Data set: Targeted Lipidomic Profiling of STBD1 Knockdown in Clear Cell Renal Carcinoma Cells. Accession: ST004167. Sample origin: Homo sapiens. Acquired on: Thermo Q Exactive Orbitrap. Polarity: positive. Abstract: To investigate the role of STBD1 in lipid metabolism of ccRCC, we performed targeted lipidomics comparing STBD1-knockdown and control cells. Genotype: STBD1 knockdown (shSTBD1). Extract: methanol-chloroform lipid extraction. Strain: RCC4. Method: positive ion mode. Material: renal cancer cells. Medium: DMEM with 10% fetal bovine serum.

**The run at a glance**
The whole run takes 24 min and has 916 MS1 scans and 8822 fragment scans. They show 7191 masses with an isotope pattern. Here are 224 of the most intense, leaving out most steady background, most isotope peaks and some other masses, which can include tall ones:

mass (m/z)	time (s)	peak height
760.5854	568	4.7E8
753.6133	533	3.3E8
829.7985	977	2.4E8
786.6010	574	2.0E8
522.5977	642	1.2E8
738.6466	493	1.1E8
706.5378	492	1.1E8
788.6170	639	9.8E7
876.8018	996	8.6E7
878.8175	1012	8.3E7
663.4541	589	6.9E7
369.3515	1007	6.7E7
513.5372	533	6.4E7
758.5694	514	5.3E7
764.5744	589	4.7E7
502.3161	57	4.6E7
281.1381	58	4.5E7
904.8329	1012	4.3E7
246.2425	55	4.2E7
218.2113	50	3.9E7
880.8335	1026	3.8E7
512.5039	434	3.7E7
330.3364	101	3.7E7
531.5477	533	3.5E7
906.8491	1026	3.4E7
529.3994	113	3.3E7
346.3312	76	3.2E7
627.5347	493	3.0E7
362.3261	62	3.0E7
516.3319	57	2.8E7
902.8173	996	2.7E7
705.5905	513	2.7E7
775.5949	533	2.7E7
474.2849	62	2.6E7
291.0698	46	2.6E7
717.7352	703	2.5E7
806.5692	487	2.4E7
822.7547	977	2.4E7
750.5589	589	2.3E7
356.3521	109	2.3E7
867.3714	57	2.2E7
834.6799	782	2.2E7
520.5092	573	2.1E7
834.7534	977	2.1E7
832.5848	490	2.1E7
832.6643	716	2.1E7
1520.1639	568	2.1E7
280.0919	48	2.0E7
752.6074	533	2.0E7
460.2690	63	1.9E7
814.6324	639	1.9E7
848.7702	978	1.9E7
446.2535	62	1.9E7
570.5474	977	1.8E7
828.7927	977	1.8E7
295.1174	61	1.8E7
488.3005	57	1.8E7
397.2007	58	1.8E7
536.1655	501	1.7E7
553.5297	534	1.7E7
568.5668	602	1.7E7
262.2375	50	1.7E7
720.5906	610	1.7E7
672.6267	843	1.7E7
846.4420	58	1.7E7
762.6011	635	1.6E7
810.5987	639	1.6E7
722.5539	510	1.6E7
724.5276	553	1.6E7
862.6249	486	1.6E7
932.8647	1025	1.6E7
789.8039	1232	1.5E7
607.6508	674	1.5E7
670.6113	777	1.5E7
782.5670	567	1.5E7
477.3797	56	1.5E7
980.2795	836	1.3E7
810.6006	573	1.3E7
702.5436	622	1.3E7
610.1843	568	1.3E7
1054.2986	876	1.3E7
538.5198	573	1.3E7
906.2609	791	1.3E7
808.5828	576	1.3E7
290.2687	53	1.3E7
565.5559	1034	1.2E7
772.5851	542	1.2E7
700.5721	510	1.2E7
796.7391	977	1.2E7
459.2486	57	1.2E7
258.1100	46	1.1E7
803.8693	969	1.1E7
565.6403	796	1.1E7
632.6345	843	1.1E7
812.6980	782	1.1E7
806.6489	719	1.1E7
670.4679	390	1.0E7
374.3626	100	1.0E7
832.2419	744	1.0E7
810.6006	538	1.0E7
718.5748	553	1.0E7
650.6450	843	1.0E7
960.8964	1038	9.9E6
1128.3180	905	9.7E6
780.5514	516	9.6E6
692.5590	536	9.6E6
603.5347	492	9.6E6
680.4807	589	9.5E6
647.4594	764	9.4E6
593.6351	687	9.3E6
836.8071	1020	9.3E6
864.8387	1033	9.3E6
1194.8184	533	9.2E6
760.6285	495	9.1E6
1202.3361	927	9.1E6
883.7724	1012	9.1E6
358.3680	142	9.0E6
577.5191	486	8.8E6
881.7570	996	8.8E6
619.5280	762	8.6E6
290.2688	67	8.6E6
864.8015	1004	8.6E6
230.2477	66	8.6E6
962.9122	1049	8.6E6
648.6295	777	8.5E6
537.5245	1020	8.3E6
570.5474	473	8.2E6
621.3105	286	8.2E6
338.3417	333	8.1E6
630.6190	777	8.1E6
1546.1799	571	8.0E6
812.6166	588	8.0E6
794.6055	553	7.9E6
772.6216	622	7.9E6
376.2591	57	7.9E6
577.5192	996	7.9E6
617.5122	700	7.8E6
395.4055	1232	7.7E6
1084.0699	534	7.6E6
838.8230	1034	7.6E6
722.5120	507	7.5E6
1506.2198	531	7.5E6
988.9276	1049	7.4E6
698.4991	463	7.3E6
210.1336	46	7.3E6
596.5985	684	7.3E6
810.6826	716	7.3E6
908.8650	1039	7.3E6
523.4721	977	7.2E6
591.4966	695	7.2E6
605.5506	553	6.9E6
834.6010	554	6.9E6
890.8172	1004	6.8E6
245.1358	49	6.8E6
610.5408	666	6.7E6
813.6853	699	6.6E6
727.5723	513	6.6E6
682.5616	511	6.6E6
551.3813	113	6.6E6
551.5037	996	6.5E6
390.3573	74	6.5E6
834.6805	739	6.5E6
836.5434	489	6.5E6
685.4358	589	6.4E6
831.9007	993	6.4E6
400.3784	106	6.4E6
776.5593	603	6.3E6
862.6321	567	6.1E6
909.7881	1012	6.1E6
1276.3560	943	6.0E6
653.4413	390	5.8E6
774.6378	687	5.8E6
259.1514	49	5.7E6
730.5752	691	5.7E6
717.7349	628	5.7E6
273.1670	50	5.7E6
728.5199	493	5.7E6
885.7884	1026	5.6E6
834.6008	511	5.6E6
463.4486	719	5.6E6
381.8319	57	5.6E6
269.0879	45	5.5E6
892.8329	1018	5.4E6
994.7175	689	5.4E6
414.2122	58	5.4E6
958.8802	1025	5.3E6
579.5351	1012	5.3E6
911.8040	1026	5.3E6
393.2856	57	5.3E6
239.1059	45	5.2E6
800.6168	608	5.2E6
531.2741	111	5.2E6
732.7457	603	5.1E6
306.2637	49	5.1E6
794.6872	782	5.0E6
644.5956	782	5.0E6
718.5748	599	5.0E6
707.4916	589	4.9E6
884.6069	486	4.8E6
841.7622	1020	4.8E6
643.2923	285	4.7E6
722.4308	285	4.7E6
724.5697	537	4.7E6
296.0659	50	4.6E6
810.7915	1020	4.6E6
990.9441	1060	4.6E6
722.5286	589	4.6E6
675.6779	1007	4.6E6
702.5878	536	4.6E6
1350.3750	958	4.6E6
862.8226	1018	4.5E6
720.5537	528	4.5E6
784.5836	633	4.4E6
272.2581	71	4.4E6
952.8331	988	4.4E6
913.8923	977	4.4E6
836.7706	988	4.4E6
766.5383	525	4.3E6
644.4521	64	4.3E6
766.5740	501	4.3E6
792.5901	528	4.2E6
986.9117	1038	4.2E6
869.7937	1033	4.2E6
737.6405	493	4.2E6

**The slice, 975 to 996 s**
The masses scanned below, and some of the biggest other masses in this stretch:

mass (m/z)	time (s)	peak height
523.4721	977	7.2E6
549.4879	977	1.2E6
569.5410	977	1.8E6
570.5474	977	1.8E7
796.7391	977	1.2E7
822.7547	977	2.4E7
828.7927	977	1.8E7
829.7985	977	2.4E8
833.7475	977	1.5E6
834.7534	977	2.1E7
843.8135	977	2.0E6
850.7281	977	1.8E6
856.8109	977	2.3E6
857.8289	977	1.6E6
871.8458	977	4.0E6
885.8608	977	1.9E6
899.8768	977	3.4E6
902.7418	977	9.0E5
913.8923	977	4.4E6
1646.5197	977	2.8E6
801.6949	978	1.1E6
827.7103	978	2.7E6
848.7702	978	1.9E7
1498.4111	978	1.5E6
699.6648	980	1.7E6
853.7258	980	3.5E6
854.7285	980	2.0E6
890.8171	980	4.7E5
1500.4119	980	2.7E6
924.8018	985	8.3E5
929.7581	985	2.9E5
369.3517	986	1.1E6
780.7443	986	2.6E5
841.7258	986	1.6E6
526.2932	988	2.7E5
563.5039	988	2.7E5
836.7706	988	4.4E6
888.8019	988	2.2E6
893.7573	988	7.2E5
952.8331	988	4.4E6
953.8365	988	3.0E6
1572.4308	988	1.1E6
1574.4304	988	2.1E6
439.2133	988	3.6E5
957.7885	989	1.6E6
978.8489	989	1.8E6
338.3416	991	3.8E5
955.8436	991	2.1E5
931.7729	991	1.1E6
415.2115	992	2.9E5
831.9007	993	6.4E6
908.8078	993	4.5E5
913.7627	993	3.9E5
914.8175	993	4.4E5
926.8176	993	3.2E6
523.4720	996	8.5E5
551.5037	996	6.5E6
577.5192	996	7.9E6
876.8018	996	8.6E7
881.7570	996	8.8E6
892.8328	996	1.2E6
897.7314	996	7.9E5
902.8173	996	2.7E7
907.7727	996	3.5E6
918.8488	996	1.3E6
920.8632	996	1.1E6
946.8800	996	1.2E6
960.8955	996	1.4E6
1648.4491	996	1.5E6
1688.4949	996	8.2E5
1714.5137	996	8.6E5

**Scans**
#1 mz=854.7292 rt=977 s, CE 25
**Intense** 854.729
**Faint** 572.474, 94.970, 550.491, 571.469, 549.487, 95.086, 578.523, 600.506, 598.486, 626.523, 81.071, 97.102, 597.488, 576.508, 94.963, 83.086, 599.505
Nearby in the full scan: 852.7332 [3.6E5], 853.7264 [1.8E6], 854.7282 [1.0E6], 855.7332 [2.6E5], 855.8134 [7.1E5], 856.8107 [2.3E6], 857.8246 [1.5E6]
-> The ion is C53H98NaO6+. What was isolated is the M+1 isotope of that ion.

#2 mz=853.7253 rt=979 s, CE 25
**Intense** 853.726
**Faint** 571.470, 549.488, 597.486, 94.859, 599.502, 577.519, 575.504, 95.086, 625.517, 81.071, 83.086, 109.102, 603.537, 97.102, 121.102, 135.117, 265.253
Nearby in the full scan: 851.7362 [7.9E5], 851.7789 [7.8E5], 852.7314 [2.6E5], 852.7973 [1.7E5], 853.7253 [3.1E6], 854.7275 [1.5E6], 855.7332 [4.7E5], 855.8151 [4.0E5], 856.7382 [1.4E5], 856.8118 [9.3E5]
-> The ion is C53H98NaO6+. Likely class: Glycerolipids.
Peak assignments:
m/z 81.071 C6H9+
m/z 83.086 C6H11+
m/z 95.086 C7H11+
m/z 97.102 C7H13+
m/z 109.102 C8H13+
m/z 121.102 C9H13+
m/z 135.117 C10H15+
m/z 549.488 C33H66NaO4+
m/z 575.504 C35H68NaO4+
m/z 577.519 C35H70NaO4+
m/z 597.486 C37H66NaO4+
m/z 853.726 C53H98NaO6+ precursor

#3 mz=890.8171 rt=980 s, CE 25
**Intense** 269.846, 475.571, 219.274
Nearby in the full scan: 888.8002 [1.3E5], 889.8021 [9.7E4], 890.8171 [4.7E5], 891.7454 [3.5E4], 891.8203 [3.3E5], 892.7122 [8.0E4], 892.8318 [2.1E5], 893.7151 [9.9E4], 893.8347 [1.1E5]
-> Tentative composition C56H108NO6+.

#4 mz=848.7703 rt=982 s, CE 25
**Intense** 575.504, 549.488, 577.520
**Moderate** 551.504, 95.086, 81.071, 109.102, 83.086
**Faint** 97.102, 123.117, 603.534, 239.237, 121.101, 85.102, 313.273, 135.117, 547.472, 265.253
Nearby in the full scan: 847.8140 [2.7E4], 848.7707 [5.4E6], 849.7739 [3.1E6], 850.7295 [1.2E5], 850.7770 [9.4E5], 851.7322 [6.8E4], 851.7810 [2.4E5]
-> [M+NH4]+ of TG 50:2, C53H98O6 (rule-based lipid annotation). Only the total of carbons and double bonds is known.
Peak assignments:
m/z 81.071 C6H9+
m/z 83.086 C6H11+
m/z 85.102 C6H13+
m/z 95.086 C7H11+
m/z 97.102 C7H13+
m/z 109.102 C8H13+
m/z 121.101 C9H13+
m/z 123.117 C9H15+
m/z 135.117 C10H15+

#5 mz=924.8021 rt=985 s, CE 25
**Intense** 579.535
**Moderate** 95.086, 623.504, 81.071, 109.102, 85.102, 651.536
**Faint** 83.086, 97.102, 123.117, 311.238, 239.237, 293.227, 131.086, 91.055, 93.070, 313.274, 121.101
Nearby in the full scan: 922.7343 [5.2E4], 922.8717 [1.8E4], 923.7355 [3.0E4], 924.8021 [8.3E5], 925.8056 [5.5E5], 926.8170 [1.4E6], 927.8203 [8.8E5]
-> triacylglycerol; TG 56:6; C59H102O6; [M+NH4]+.
Peak assignments:
m/z 81.071 C6H9+
m/z 83.086 C6H11+
m/z 85.102 C6H13+
m/z 91.055 C7H7+
m/z 93.070 C7H9+
m/z 95.086 C7H11+
m/z 97.102 C7H13+
m/z 109.102 C8H13+
m/z 121.101 C9H13+
m/z 123.117 C9H15+
m/z 131.086 C10H11+
m/z 239.237 C16H31O+
m/z 293.227 C22H29+
m/z 311.238 C22H31O+
m/z 651.536 C43H71O4+

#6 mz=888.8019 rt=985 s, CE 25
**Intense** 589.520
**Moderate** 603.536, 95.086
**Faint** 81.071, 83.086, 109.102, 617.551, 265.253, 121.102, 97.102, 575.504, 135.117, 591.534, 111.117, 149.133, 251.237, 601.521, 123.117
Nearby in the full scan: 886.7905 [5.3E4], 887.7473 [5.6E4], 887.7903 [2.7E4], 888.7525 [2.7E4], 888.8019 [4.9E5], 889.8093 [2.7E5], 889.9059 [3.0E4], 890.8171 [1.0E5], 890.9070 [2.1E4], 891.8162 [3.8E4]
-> Level 3: TG 53:3 | C56H102O6 | [M+NH4]+.
Peak assignments:
m/z 81.071 C6H9+
m/z 83.086 C6H11+
m/z 95.086 C7H11+
m/z 97.102 C7H13+
m/z 109.102 C8H13+
m/z 111.117 C8H15+
m/z 121.102 C9H13+
m/z 135.117 C10H15+
m/z 149.133 C11H17+
m/z 251.237 C17H31O+
m/z 575.504 C37H67O4+
m/z 601.521 C39H69O4+
m/z 603.536 C39H71O4+
m/z 617.551 C40H73O4+

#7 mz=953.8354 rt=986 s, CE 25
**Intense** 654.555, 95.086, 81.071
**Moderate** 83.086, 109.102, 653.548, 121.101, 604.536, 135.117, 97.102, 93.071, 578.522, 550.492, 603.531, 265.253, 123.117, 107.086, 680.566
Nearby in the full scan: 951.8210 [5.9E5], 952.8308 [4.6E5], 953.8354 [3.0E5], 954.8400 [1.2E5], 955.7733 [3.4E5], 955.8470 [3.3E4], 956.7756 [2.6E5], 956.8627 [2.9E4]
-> The ion is C61H110NO6+. Likely class: Glycerolipids. What was isolated is the M+1 isotope of that ion.

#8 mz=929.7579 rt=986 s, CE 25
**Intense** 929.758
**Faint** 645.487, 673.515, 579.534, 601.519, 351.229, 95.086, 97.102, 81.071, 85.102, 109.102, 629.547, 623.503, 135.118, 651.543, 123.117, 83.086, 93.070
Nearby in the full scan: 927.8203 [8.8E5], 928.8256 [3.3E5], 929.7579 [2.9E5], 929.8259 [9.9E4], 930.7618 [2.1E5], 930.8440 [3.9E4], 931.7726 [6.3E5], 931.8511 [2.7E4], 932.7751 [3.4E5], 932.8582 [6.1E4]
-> Elutes with scan 5, and the two masses fit one molecule, C59H102O6, as [M+NH4]+ there and [M+Na]+ here. That would make the ion C59H102NaO6+.
Peak assignments:
m/z 81.071 C6H9+
m/z 83.086 C6H11+
m/z 85.102 C6H13+
m/z 93.070 C7H9+
m/z 95.086 C7H11+
m/z 97.102 C7H13+
m/z 109.102 C8H13+
m/z 123.117 C9H15+
m/z 135.118 C10H15+
m/z 579.534 C35H72NaO4+
m/z 601.519 C37H70NaO4+
m/z 623.503 C39H68NaO4+
m/z 645.487 C41H66NaO4+
m/z 929.758 C59H102NaO6+ precursor

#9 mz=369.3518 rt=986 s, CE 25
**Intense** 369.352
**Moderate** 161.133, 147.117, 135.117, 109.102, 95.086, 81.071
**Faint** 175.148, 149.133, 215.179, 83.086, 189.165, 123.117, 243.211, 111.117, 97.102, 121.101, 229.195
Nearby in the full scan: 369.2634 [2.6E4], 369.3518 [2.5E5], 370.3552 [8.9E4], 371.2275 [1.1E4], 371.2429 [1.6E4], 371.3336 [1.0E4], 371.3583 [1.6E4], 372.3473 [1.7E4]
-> [M+H-H2O]+ of C27H46O; best candidate, uncertain: Cholesterol, CC(C)CCCC(C)C1CCC2C3CC=C4CC(O)CCC4(C)C3CCC12C. Likely class: Steroids and steroid derivatives.
Chance of each structure for C27H46O [M+H-H2O]+:
Cholesterol, CC(C)CCCC(C)C1CCC2C3CC=C4CC(O)CCC4(C)C3CCC12C, p=54%
other, p=46%
Peak assignments:
m/z 81.071 C6H9+
m/z 83.086 C6H11+
m/z 95.086 C7H11+
m/z 97.102 C7H13+
m/z 109.102 C8H13+
m/z 111.117 C8H15+
m/z 121.101 C9H13+
m/z 123.117 C9H15+
m/z 135.117 C10H15+
m/z 147.117 C11H15+
m/z 149.133 C11H17+
m/z 161.133 C12H17+
m/z 175.148 C13H19+
m/z 189.165 C14H21+
m/z 229.195 C17H25+
m/z 243.211 C18H27+
m/z 369.352 C27H45+ precursor

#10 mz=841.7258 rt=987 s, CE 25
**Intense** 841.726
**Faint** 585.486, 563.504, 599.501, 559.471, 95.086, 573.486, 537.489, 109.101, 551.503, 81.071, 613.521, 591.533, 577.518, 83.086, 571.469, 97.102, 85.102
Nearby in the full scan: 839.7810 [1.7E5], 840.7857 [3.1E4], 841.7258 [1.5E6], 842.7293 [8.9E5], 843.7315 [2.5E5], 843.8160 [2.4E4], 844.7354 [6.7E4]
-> The ion is C52H98NaO6+.
Peak assignments:
m/z 81.071 C6H9+
m/z 83.086 C6H11+
m/z 85.102 C6H13+
m/z 95.086 C7H11+
m/z 97.102 C7H13+
m/z 109.101 C8H13+
m/z 551.503 C33H68NaO4+
m/z 559.471 C34H64NaO4+
m/z 577.518 C35H70NaO4+
m/z 613.521 C38H70NaO4+
m/z 841.726 C52H98NaO6+ precursor

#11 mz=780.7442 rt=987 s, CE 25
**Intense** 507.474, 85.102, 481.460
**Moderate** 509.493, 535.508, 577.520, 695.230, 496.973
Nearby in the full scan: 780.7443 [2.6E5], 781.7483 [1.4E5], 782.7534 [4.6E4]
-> The ion is C49H98NO5+.

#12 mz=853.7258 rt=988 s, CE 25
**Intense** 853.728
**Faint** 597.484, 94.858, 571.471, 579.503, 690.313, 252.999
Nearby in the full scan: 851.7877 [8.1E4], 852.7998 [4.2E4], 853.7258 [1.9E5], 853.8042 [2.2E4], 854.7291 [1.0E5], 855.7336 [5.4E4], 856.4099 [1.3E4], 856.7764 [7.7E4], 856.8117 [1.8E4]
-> Appears at about the same time as scan 4, and the two masses fit one molecule, C53H98O6, as [M+NH4]+ there and [M+Na]+ here. That would make the ion C53H98NaO6+.

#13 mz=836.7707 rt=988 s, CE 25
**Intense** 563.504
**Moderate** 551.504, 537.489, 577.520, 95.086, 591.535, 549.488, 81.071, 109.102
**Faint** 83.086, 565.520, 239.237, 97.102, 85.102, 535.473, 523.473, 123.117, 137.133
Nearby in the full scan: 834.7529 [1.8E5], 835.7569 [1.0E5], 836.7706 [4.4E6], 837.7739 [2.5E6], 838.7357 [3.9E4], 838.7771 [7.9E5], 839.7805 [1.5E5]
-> Lipid: TG 49:1 (C52H98O6, [M+NH4]+). Sum composition; the individual chains are not resolved.
Peak assignments:
m/z 81.071 C6H9+
m/z 83.086 C6H11+
m/z 85.102 C6H13+
m/z 95.086 C7H11+
m/z 97.102 C7H13+
m/z 109.102 C8H13+
m/z 123.117 C9H15+
m/z 137.133 C10H17+
m/z 523.473 C33H63O4+
m/z 535.473 C34H63O4+
m/z 537.489 C34H65O4+
m/z 551.504 C35H67O4+
m/z 565.520 C36H69O4+

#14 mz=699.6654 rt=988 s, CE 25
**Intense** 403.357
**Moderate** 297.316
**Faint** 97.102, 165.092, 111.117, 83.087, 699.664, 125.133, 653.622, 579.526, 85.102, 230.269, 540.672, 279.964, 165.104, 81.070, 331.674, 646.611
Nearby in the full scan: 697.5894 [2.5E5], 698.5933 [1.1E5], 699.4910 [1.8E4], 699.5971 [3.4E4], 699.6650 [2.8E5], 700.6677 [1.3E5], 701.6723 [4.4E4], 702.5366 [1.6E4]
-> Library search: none. Formula: undetermined. Low-mass fragments fit 125.133 C9H17+, 111.117 C8H15+, 97.102 C7H13+, 83.087 C6H11+.

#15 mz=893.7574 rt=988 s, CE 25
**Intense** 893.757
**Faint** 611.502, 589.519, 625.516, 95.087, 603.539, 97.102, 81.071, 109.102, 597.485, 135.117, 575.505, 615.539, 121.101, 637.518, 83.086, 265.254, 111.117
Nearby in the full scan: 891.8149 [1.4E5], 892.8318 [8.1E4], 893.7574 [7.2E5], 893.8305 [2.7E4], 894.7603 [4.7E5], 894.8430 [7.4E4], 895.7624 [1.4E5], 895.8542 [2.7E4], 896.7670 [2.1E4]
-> Elutes with scan 6, and the two masses fit one molecule, C56H102O6, as [M+NH4]+ there and [M+Na]+ here. So this ion is probably C56H102NaO6+.
Peak assignments:
m/z 81.071 C6H9+
m/z 83.086 C6H11+
m/z 95.087 C7H11+
m/z 97.102 C7H13+
m/z 109.102 C8H13+
m/z 111.117 C8H15+
m/z 121.101 C9H13+
m/z 135.117 C10H15+
m/z 265.254 C18H33O+
m/z 589.519 C36H70NaO4+
m/z 603.539 C39H71O4+
m/z 611.502 C38H68NaO4+
m/z 615.539 C40H71O4+
m/z 637.518 C40H70NaO4+
m/z 893.757 C56H102NaO6+ precursor

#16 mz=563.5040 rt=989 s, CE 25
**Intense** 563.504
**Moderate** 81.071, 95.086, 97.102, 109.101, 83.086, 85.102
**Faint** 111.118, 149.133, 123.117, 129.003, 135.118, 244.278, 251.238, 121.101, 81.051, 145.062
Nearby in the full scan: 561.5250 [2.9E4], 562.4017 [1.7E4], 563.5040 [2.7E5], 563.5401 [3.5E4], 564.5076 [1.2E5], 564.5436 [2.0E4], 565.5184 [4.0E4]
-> Elutes with scan 10, whose fragments include this mass, so it may be a piece formed before the scan. From this scan alone: The ion is C36H67O4+.
Peak assignments:
m/z 81.071 C6H9+
m/z 83.086 C6H11+
m/z 85.102 C6H13+
m/z 95.086 C7H11+
m/z 97.102 C7H13+
m/z 109.101 C8H13+
m/z 111.118 C8H15+
m/z 121.101 C9H13+
m/z 123.117 C9H15+
m/z 135.118 C10H15+
m/z 149.133 C11H17+
m/z 251.238 C17H31O+
m/z 563.504 C36H67O4+ precursor

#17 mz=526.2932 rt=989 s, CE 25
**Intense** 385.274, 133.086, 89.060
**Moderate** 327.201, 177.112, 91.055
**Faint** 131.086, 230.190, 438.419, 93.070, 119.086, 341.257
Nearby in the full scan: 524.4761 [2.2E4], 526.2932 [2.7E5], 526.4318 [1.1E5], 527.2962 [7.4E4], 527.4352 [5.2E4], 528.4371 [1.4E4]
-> Lipid: LPE 22:6 (C27H44NO7P, [M+H]+).
Peak assignments:
m/z 91.055 C7H7+
m/z 93.070 C7H9+
m/z 119.086 C9H11+
m/z 131.086 C10H11+
m/z 327.201 C24H25N+•

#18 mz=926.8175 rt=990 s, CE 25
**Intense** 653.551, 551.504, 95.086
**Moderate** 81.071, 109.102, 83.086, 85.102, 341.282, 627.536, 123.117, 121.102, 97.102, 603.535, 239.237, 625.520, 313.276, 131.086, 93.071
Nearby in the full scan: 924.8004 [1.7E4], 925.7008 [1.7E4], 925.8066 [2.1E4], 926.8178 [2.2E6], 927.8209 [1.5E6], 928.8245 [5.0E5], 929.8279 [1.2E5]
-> [M+NH4]+ of TG 56:5, C59H104O6 (rule-based lipid annotation). Only the total of carbons and double bonds is known.
Peak assignments:
m/z 81.071 C6H9+
m/z 83.086 C6H11+
m/z 85.102 C6H13+
m/z 93.071 C7H9+
m/z 95.086 C7H11+
m/z 97.102 C7H13+
m/z 109.102 C8H13+
m/z 121.102 C9H13+
m/z 123.117 C9H15+
m/z 131.086 C10H11+
m/z 313.276 C19H37O3+
m/z 625.520 C41H69O4+
m/z 627.536 C41H71O4+

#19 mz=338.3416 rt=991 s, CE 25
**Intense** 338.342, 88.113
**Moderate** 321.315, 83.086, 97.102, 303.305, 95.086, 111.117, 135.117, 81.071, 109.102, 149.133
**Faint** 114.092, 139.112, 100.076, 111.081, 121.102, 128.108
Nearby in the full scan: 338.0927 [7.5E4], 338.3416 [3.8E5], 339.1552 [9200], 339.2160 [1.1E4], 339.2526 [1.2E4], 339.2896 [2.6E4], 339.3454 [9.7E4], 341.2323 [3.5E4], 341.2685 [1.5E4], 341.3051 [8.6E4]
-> C22H44NO+; most likely C22H43NO as [M+H]+. No structure assigned.
Peak assignments:
m/z 81.071 C6H9+
m/z 83.086 C6H11+
m/z 88.113 C5H14N+
m/z 95.086 C7H11+
m/z 97.102 C7H13+
m/z 100.076 C5H10NO+
m/z 109.102 C8H13+
m/z 111.081 C7H11O+
m/z 111.117 C8H15+
m/z 114.092 C6H12NO+
m/z 121.102 C9H13+
m/z 128.108 C7H14NO+
m/z 135.117 C10H15+
m/z 139.112 C9H15O+
m/z 149.133 C11H17+
m/z 338.342 C22H44NO+ precursor

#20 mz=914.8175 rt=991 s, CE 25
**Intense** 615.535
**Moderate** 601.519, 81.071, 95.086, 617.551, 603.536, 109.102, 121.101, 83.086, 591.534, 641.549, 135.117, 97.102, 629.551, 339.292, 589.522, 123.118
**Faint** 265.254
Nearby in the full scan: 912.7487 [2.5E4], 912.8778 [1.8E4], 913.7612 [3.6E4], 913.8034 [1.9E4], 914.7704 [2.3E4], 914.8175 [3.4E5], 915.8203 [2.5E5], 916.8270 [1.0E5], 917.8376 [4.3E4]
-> Level 3: TG 55:4 | C58H104O6 | [M+NH4]+.
Peak assignments:
m/z 81.071 C6H9+
m/z 83.086 C6H11+
m/z 95.086 C7H11+
m/z 97.102 C7H13+
m/z 109.102 C8H13+
m/z 121.101 C9H13+
m/z 123.118 C9H15+
m/z 135.117 C10H15+
m/z 265.254 C18H33O+
m/z 339.292 C21H39O3+
m/z 589.522 C38H69O4+
m/z 603.536 C39H71O4+
m/z 629.551 C41H73O4+

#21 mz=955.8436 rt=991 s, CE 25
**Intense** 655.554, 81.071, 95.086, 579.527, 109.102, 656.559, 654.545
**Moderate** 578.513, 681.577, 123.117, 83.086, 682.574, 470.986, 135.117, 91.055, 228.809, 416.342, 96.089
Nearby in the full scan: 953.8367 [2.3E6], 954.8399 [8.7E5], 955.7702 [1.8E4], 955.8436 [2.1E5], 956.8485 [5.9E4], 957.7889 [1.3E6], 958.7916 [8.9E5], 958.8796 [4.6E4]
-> The ion is C60H111N2O6+. This ion alone may not settle the call.
Peak assignments:
m/z 81.071 C6H9+
m/z 83.086 C6H11+
m/z 91.055 C7H7+
m/z 95.086 C7H11+
m/z 109.102 C8H13+
m/z 123.117 C9H15+
m/z 135.117 C10H15+
m/z 416.342 C26H44N2O2+•
m/z 579.527 C39H67N2O+

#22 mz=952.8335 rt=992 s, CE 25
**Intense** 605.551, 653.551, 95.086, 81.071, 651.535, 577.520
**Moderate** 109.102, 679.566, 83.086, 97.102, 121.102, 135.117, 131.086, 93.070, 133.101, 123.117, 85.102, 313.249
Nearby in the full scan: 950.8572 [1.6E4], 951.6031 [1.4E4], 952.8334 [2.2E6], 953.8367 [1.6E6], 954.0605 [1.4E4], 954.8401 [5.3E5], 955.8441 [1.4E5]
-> Level 3: TG 58:6 | C61H106O6 | [M+NH4]+.
Peak assignments:
m/z 81.071 C6H9+
m/z 83.086 C6H11+
m/z 85.102 C6H13+
m/z 93.070 C7H9+
m/z 95.086 C7H11+
m/z 97.102 C7H13+
m/z 109.102 C8H13+
m/z 121.102 C9H13+
m/z 123.117 C9H15+
m/z 131.086 C10H11+
m/z 133.101 C10H13+
m/z 135.117 C10H15+
m/z 577.520 C37H69O4+
m/z 653.551 C43H73O4+

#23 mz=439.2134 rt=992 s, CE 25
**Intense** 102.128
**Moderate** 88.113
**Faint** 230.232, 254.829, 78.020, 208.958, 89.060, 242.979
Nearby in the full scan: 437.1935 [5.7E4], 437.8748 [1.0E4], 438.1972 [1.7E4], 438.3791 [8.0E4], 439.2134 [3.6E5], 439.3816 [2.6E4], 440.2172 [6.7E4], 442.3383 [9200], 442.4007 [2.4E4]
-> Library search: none. Ranked ion formulas (unconfirmed): C27H27N4O2+ 0.26. Low-mass fragments fit 102.128 C6H16N+, 88.113 C5H14N+.

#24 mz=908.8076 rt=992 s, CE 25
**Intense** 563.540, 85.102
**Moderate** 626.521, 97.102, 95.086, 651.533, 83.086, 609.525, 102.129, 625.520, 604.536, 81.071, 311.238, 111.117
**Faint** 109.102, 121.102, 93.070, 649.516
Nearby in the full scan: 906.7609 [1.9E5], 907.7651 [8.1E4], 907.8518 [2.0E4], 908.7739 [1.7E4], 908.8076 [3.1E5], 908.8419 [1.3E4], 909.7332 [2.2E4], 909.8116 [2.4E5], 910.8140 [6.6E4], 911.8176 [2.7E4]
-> Tentative composition C59H106NO5+. This ion alone may not settle the call.
Peak assignments:
m/z 81.071 C6H9+
m/z 83.086 C6H11+
m/z 85.102 C6H13+
m/z 93.070 C7H9+
m/z 95.086 C7H11+
m/z 97.102 C7H13+
m/z 102.129 C6H16N+
m/z 109.102 C8H13+
m/z 111.117 C8H15+
m/z 121.102 C9H13+
m/z 311.238 C22H31O+

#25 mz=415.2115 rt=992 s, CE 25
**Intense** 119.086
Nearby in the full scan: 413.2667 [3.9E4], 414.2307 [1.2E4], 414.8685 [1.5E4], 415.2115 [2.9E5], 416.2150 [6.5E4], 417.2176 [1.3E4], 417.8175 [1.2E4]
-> Tentative composition C24H31O6+.
Chance of each structure for C24H32O7 [M+H-H2O]+:
Schizandrin, COc1cc2c(c(OC)c1OC)-c1c(cc(OC)c(OC)c1OC)CC(C)(O)C(C)C2, p=31%
other, p=69%
Peak assignments:
m/z 119.086 C9H11+

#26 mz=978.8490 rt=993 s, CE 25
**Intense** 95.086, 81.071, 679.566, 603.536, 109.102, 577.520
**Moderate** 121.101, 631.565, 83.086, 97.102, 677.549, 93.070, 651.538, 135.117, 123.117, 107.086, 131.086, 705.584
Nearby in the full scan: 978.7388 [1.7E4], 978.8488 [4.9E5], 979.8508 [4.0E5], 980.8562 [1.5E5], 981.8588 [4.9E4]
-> The ion is C63H112NO6+.
Peak assignments:
m/z 81.071 C6H9+
m/z 83.086 C6H11+
m/z 93.070 C7H9+
m/z 95.086 C7H11+
m/z 97.102 C7H13+
m/z 107.086 C8H11+
m/z 109.102 C8H13+
m/z 121.101 C9H13+
m/z 123.117 C9H15+
m/z 131.086 C10H11+
m/z 135.117 C10H15+
m/z 577.520 C37H69O4+
m/z 603.536 C39H71O4+
m/z 651.538 C43H71O4+
m/z 705.584 C47H77O4+

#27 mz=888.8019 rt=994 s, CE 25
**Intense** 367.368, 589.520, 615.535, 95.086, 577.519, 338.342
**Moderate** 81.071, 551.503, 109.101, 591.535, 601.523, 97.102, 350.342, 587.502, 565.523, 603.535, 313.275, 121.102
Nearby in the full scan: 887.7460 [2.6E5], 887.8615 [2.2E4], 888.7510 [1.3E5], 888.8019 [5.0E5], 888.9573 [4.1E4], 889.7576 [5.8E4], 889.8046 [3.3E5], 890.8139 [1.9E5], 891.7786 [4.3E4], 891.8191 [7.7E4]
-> The ion is C56H106NO6+.
Peak assignments:
m/z 81.071 C6H9+
m/z 95.086 C7H11+
m/z 97.102 C7H13+
m/z 109.101 C8H13+
m/z 121.102 C9H13+
m/z 313.275 C19H37O3+
m/z 338.342 C22H44NO+
m/z 565.523 C36H69O4+
m/z 589.520 C38H69O4+
m/z 601.523 C39H69O4+

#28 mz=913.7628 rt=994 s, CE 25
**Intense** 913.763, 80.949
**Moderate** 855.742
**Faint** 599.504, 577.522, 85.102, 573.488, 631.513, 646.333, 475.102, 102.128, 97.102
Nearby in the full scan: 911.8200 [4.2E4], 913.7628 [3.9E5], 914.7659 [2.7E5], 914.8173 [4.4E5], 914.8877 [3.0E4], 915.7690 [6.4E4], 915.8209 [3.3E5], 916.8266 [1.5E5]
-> Tentative composition C59H102NaO5+. This ion alone may not settle the call. Much of the strong signal is not assigned to this ion.

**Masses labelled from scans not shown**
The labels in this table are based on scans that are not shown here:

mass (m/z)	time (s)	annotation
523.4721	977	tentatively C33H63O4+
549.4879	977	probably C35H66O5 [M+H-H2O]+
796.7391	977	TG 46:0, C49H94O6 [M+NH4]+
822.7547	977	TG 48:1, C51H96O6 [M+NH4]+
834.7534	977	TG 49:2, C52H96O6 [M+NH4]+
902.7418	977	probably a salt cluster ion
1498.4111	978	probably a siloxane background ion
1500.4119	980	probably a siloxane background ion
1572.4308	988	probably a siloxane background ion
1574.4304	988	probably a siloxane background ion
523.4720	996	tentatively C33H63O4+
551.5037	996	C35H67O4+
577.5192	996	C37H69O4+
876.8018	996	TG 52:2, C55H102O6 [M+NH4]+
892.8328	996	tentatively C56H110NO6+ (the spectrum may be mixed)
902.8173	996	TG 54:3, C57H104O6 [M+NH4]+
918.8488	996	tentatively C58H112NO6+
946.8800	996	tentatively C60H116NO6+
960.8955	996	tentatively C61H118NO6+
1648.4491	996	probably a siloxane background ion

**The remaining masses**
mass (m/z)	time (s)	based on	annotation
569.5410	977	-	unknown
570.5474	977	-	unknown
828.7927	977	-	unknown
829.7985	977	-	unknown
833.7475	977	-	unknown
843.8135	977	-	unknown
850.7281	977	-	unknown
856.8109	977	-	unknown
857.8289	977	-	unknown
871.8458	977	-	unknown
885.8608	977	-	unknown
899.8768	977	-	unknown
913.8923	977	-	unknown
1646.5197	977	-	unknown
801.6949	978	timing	probably [M+Na]+ of the molecule that gives 796.7391 (TG 46:0)
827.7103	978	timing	probably [M+Na]+ of the molecule that gives 822.7547 (TG 48:1)
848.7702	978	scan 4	TG 50:2, C53H98O6 [M+NH4]+
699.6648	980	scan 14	unknown
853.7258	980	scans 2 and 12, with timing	probably [M+Na]+ of the molecule that gives 848.7702 (TG 50:2)
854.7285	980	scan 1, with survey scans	probably an isotope peak of 853.7258
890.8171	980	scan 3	tentatively C56H108NO6+
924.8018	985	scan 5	TG 56:6, C59H102O6 [M+NH4]+
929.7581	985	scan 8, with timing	probably [M+Na]+ of the molecule that gives 924.8018 (TG 56:6)
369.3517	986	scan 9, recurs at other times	tentatively Cholesterol, C27H46O [M+H-H2O]+ (perhaps background, or a peak's tail)
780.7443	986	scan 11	probably C49H98NO5+
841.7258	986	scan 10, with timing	probably [M+Na]+ of the molecule that gives 836.7706 (TG 49:1)
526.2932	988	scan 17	LPE 22:6, C27H44NO7P [M+H]+
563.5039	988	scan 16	C36H67O4+
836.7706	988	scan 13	TG 49:1, C52H98O6 [M+NH4]+
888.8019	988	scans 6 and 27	TG 53:3, C56H102O6 [M+NH4]+
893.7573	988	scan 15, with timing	probably [M+Na]+ of the molecule that gives 888.8019 (TG 53:3)
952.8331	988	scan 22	TG 58:6, C61H106O6 [M+NH4]+
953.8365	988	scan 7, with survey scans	probably an isotope peak of 952.8331
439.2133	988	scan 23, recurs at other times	unknown (perhaps background, or a peak's tail)
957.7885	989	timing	probably [M+Na]+ of the molecule that gives 952.8331 (TG 58:6)
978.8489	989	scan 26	C63H112NO6+
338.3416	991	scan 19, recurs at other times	probably C22H43NO [M+H]+ (perhaps background, or a peak's tail)
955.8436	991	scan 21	probably C60H111N2O6+
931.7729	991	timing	probably [M+Na]+ of the molecule that gives 926.8176 (TG 56:5)
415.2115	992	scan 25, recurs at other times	tentatively C24H31O6+ (perhaps background, or a peak's tail)
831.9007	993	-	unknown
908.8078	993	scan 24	tentatively C59H106NO5+
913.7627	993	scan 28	tentatively C59H102NaO5+ (the spectrum may be mixed)
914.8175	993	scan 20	TG 55:4, C58H104O6 [M+NH4]+
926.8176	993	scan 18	TG 56:5, C59H104O6 [M+NH4]+
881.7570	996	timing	probably [M+Na]+ of the molecule that gives 876.8018 (TG 52:2)
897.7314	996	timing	probably [M+K]+ of the molecule that gives 876.8018 (TG 52:2)
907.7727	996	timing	probably [M+Na]+ of the molecule that gives 902.8173 (TG 54:3)
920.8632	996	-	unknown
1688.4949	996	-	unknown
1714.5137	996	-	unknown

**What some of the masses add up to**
- At 977 s, 2 masses probably come from one molecule, TG 48:1 (C51H96O6): 822.7547 [M+NH4]+ and 827.7103 [M+Na]+.
- At 977 s, 2 masses probably come from one molecule, TG 46:0 (C49H94O6): 796.7391 [M+NH4]+ and 801.6949 [M+Na]+.
- At 978 s, 2 masses probably come from one molecule, TG 50:2 (C53H98O6): 848.7702 [M+NH4]+ and 853.7258 [M+Na]+.
- At 985 s, 2 masses probably come from one molecule, TG 56:6 (C59H102O6): 924.8018 [M+NH4]+ and 929.7581 [M+Na]+.
- At 988 s, 2 masses probably come from one molecule, TG 58:6 (C61H106O6): 952.8331 [M+NH4]+ and 957.7885 [M+Na]+.
- At 988 s, 2 masses probably come from one molecule, TG 49:1 (C52H98O6): 836.7706 [M+NH4]+ and 841.7258 [M+Na]+.
- At 988 s, 2 masses probably come from one molecule, TG 53:3 (C56H102O6): 888.8019 [M+NH4]+ and 893.7573 [M+Na]+.
- At 993 s, 2 masses probably come from one molecule, TG 56:5 (C59H104O6): 926.8176 [M+NH4]+ and 931.7729 [M+Na]+.
- At 996 s, 3 masses probably come from one molecule, TG 52:2 (C55H102O6): 876.8018 [M+NH4]+, 881.7570 [M+Na]+ and 897.7314 [M+K]+.
- At 996 s, 2 masses probably come from one molecule, TG 54:3 (C57H104O6): 902.8173 [M+NH4]+ and 907.7727 [M+Na]+.